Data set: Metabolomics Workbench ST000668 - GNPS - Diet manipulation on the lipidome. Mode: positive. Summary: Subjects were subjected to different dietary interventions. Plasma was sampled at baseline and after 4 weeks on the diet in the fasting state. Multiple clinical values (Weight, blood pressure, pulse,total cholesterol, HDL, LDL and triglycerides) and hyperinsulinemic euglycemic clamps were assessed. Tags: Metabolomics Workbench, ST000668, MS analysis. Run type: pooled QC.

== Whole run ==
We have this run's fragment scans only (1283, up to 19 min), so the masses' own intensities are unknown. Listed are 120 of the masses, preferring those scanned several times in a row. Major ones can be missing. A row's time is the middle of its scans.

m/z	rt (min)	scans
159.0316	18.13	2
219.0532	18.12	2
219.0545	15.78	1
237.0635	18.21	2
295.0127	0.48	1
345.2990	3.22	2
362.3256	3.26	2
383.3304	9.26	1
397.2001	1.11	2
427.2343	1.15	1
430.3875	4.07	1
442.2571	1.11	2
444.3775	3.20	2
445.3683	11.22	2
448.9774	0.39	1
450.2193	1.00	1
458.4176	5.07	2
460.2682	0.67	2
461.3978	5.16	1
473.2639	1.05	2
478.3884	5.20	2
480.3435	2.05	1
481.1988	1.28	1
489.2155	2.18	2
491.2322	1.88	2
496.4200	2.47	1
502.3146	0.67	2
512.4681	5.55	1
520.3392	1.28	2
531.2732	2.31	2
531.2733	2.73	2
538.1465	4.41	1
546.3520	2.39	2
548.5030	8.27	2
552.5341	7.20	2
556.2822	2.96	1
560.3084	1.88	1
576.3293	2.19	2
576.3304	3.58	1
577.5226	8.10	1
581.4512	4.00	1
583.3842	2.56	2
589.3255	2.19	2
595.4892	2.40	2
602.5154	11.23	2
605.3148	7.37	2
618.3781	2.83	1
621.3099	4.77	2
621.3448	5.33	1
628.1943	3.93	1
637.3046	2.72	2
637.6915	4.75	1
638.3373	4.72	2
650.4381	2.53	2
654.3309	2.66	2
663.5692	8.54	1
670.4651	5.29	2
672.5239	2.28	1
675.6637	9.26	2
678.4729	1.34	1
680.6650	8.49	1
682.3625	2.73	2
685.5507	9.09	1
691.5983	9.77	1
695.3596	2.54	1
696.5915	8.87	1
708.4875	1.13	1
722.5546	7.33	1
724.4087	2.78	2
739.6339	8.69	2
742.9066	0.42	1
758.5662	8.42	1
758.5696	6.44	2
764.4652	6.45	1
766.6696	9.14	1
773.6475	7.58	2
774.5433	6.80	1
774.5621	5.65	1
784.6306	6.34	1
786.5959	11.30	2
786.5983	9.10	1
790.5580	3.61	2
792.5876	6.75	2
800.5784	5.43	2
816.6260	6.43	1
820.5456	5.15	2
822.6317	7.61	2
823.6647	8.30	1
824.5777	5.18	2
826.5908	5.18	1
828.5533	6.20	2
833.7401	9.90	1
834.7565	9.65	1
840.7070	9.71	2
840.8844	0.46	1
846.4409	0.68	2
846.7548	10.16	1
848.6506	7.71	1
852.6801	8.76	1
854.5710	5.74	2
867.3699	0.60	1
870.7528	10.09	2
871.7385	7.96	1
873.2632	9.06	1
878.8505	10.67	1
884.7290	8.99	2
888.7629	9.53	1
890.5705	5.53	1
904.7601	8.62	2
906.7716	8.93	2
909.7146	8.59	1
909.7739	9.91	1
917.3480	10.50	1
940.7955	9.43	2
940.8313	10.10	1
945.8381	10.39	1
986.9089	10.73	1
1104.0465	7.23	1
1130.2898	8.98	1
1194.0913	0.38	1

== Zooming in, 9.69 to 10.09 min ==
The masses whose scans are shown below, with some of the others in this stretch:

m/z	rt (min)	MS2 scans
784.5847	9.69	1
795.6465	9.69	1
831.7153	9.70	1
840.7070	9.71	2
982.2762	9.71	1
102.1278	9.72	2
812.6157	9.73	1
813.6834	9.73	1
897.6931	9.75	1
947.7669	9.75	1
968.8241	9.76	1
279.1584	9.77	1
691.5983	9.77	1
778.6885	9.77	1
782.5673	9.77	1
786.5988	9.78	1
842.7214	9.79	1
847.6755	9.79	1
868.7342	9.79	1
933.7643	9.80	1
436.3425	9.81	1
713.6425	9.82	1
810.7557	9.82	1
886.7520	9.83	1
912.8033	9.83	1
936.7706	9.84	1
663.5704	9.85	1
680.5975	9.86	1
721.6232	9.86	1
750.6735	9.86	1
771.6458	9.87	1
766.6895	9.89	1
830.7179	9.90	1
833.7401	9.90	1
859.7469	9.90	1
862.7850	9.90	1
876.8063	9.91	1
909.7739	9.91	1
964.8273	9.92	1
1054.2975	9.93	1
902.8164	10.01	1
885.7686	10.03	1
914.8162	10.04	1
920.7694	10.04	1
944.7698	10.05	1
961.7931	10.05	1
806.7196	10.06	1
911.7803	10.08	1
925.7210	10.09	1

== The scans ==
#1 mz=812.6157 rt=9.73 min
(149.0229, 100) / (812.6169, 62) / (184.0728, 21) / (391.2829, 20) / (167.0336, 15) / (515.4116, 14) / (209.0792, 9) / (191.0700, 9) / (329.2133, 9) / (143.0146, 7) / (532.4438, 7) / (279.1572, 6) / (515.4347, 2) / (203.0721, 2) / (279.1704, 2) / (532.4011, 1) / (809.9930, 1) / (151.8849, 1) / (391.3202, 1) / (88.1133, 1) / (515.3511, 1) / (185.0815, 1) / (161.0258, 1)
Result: Fragment formulas: 184.0728 C5H15NO4P+, 149.0229 C8H5O3+. Best ion formula, uncertain: C46H87NO8P+. (p = 0.70)

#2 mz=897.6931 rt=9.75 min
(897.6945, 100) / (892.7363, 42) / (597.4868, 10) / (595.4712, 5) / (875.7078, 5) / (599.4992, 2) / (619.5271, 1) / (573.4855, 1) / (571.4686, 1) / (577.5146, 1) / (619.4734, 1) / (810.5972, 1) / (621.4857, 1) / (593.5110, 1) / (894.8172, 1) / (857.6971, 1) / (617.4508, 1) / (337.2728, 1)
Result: Composition C57H94NaO6+; not identified further.

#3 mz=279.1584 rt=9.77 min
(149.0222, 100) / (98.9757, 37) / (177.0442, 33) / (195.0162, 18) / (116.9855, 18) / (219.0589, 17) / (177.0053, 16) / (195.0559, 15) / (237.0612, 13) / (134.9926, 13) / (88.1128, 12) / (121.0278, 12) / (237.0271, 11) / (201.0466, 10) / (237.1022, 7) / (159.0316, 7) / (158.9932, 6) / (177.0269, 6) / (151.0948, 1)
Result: Likely formula C16H22O4 ([M+H]+, ion C16H23O4+). Some main peaks are unassigned, so the spectrum may be mixed.

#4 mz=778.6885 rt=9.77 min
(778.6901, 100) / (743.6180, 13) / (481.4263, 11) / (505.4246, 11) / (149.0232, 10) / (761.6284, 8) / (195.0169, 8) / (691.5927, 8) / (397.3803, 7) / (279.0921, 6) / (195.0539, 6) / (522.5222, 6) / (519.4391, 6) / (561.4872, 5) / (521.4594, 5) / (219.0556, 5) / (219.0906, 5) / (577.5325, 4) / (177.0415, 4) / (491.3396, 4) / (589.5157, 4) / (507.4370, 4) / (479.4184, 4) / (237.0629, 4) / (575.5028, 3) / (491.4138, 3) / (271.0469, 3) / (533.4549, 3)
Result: Best ion formula, uncertain: C48H92NO6+. (p = 0.74)

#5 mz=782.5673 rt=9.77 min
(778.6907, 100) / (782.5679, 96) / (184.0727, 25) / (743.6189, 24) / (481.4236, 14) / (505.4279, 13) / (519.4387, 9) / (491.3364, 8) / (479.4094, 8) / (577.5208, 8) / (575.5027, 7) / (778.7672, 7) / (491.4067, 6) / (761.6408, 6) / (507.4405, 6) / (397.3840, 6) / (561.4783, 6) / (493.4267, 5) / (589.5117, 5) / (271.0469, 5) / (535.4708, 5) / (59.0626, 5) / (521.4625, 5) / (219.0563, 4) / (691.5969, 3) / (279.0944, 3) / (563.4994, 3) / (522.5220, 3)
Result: Best ion formula, uncertain: C44H81NO8P+.

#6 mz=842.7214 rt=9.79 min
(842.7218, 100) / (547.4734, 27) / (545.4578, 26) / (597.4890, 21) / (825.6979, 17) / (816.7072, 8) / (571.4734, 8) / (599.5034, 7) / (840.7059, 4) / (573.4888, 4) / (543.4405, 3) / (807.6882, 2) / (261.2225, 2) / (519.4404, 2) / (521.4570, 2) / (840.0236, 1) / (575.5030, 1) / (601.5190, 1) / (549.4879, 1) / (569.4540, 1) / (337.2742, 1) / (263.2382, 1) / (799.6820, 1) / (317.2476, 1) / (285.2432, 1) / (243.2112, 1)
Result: Assigned ions: 597.4890 C39H65O4+, 547.4734 C35H63O4+, 545.4578 C35H61O4+. Composition C53H96NO6+; not identified further. (p = 1.00) Class: Glycerolipids.

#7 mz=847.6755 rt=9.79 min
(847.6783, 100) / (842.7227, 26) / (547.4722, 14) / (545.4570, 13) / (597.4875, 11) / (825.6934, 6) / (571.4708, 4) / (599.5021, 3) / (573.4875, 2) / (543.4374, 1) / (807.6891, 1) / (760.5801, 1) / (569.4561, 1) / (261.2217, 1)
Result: Best ion formula, uncertain: C53H92NaO6+. (p = 0.80) Class: Glycerolipids.

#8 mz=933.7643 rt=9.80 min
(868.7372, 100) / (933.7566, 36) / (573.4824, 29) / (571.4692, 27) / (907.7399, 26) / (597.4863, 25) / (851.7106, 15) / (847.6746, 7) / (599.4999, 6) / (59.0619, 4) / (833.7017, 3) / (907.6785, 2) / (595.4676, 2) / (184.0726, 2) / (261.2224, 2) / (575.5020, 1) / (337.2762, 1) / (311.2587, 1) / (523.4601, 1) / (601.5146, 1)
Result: Best ion formula, uncertain: C59H101N2O6+. This ion alone may not settle the call. (p = 0.73)

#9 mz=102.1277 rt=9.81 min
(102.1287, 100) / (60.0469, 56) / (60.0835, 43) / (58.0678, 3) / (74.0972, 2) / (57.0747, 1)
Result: Best ion formula, uncertain: C6H16N+.

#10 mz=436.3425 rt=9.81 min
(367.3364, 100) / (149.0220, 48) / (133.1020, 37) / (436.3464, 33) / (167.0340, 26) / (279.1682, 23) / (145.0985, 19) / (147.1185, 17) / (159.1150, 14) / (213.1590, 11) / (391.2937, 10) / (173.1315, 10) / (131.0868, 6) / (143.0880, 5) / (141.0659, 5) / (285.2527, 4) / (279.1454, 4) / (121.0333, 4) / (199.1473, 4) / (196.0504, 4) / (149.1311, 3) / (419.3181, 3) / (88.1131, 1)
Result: Best ion formula, uncertain: C26H46NO4+. This scan alone may not settle the call. Some main peaks are unassigned, so the spectrum may be mixed.

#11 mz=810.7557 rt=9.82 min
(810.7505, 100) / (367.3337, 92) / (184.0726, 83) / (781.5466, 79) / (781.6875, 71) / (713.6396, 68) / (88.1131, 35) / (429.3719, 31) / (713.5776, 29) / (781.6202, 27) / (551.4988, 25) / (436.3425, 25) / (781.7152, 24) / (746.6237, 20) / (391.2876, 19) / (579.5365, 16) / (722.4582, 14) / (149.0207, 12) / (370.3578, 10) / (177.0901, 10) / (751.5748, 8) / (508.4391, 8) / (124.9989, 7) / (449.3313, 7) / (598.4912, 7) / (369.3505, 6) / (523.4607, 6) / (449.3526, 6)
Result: Low-mass fragments fit 88.1131 C5H14N+.

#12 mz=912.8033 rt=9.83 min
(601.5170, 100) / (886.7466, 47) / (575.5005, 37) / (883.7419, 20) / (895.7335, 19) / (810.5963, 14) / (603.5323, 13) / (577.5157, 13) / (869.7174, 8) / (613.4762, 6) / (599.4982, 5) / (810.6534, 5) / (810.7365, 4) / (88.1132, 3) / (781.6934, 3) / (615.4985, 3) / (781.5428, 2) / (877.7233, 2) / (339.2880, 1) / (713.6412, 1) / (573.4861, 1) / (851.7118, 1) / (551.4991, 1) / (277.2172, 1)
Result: Likely formula C58H102O6 ([M+NH4]+, ion C58H106NO6+). (p = 0.93) Class: Glycerolipids.

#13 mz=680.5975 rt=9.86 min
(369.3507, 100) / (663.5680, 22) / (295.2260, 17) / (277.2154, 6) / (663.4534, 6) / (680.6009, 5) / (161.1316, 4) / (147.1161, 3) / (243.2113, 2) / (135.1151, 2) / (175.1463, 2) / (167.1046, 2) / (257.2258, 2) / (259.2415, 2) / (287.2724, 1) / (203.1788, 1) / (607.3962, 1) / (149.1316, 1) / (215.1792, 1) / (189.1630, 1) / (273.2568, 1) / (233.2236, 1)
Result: Mass differences fit NH3 to 663.5680. Likely formula C45H74O3 ([M+NH4]+, ion C45H78NO3+). (p = 1.00). Class: Steroids and steroid derivatives.
Ranked candidates for C45H74O3 [M+NH4]+: 0.14 CCCCCc1oc(CCCCCCC(=O)OC2CCC3(C)C(=CCC4C3CCC3(C)C(C(C)CCCC(C)C)CCC43)C2)c(C)c1C; 0.10 CCCc1oc(CCCCCCCCC(=O)OC2CCC3(C)C(=CCC4C3CCC3(C)C(C(C)CCCC(C)C)CCC43)C2)c(C)c1C; 0.76 other

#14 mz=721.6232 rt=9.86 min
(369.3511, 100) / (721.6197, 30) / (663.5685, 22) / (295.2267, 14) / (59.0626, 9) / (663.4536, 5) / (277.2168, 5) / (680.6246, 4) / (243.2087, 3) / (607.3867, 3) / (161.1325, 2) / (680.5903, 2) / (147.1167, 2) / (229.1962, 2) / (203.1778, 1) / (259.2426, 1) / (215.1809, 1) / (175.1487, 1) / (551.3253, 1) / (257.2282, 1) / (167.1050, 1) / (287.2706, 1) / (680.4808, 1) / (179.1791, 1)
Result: Composition C47H81N2O3+; not identified further. This ion alone may not settle the call. (p = 0.95)

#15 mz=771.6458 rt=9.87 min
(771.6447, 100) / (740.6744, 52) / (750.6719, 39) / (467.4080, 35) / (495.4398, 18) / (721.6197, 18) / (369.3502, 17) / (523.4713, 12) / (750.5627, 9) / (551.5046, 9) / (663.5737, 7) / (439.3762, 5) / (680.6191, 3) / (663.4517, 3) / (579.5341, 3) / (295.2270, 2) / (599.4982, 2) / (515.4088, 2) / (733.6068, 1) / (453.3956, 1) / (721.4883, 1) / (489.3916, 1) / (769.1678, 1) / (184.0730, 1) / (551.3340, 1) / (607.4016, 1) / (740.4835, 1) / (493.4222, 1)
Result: Best ion formula, uncertain: C47H88NaO6+. This ion alone may not settle the call.

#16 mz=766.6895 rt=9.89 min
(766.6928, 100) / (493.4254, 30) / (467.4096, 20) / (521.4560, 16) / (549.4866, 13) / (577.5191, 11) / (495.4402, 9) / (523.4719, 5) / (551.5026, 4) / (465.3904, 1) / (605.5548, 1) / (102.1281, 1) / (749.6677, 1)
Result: Lipid: TG 44:1 (C47H88O6, [M+NH4]+).

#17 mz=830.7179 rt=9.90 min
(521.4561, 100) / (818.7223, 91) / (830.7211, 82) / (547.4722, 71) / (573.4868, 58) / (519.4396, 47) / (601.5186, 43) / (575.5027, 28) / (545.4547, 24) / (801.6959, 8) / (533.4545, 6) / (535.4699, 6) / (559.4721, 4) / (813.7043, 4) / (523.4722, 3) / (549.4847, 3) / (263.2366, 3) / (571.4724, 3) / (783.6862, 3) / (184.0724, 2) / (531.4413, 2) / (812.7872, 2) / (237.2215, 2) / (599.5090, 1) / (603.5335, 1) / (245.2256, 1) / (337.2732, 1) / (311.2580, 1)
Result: Composition C52H96NO6+; not identified further. (p = 0.98) Class: Glycerolipids.

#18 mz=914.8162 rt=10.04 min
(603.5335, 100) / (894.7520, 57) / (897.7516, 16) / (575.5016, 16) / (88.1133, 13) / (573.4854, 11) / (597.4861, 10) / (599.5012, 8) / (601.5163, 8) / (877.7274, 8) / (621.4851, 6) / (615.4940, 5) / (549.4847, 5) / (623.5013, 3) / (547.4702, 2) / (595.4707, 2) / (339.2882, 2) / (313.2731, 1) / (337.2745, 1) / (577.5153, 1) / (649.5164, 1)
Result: Best ion formula, uncertain: C58H108NO6+.

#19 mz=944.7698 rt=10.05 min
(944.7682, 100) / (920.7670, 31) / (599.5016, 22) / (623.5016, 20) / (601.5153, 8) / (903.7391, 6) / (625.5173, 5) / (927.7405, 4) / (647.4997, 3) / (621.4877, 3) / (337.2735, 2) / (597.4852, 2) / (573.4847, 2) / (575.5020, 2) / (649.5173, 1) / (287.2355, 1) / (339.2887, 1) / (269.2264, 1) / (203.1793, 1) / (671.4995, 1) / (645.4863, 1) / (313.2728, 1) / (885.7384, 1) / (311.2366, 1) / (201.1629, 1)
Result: Mass differences fit NH3 to 927.7405. Composition C61H102NO6+; not identified further. (p = 0.97) Class: Glycerolipids.

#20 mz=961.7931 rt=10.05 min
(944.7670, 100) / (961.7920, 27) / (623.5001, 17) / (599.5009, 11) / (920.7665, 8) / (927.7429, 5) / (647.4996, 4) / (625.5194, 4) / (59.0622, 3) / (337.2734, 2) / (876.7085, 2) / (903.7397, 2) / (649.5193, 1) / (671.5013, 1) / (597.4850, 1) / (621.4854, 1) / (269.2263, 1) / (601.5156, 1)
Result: Mass differences fit NH3 to 944.7670. Best ion formula, uncertain: C61H105N2O6+. This ion alone may not settle the call. (p = 0.89)

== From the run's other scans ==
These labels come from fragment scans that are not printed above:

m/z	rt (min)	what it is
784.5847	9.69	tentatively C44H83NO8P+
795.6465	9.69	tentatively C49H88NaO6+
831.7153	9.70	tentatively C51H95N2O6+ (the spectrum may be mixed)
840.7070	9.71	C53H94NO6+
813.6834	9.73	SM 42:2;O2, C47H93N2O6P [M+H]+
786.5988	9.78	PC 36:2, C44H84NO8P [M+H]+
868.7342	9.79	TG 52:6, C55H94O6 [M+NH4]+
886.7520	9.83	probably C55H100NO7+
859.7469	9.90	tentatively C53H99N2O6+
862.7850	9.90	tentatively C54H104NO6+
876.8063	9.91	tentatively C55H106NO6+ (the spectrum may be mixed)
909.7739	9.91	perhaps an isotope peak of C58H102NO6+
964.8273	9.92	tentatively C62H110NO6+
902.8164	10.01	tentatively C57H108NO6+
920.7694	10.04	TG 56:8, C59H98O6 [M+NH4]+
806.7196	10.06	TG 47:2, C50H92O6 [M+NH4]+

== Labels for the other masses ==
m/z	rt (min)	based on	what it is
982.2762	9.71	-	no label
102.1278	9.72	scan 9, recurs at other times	tentatively C6H16N+ (perhaps background, or a peak's tail)
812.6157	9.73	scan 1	tentatively C46H87NO8P+
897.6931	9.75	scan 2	probably C57H94NaO6+
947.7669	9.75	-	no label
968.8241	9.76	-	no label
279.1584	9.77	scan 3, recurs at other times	probably C16H22O4 [M+H]+ (the spectrum may be mixed) (perhaps background, or a peak's tail)
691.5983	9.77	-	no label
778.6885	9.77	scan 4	tentatively C48H92NO6+
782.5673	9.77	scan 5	tentatively C44H81NO8P+
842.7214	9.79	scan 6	C53H96NO6+
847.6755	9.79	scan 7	tentatively C53H92NaO6+
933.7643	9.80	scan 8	tentatively C59H101N2O6+
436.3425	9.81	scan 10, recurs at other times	tentatively C26H46NO4+ (the spectrum may be mixed) (perhaps background, or a peak's tail)
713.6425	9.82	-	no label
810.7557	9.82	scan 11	no label
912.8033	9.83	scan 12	probably C58H102O6 [M+NH4]+
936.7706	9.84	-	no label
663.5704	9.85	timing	probably [M+H]+ of the molecule that gives 680.5975 (C45H74O3)
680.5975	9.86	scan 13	probably C45H74O3 [M+NH4]+
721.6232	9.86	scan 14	probably C47H81N2O3+
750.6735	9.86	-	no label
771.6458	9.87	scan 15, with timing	probably [M+Na]+ of the molecule that gives 766.6895 (TG 44:1)
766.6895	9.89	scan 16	TG 44:1, C47H88O6 [M+NH4]+
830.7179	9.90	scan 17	C52H96NO6+
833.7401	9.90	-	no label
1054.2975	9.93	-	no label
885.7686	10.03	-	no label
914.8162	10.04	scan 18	tentatively C58H108NO6+
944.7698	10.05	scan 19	C61H102NO6+
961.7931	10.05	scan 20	tentatively C61H105N2O6+
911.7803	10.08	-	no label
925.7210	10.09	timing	probably [M+Na]+ of the molecule that gives 920.7694 (TG 56:8)

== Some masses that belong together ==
- At 9.86 min, 2 masses probably come from one molecule, C45H74O3: 680.5975 [M+NH4]+ and 663.5704 [M+H]+.
- At 9.89 min, 2 masses probably come from one molecule, TG 44:1 (C47H88O6): 766.6895 [M+NH4]+ and 771.6458 [M+Na]+.
- At 10.04 min, 2 masses probably come from one molecule, TG 56:8 (C59H98O6): 920.7694 [M+NH4]+ and 925.7210 [M+Na]+.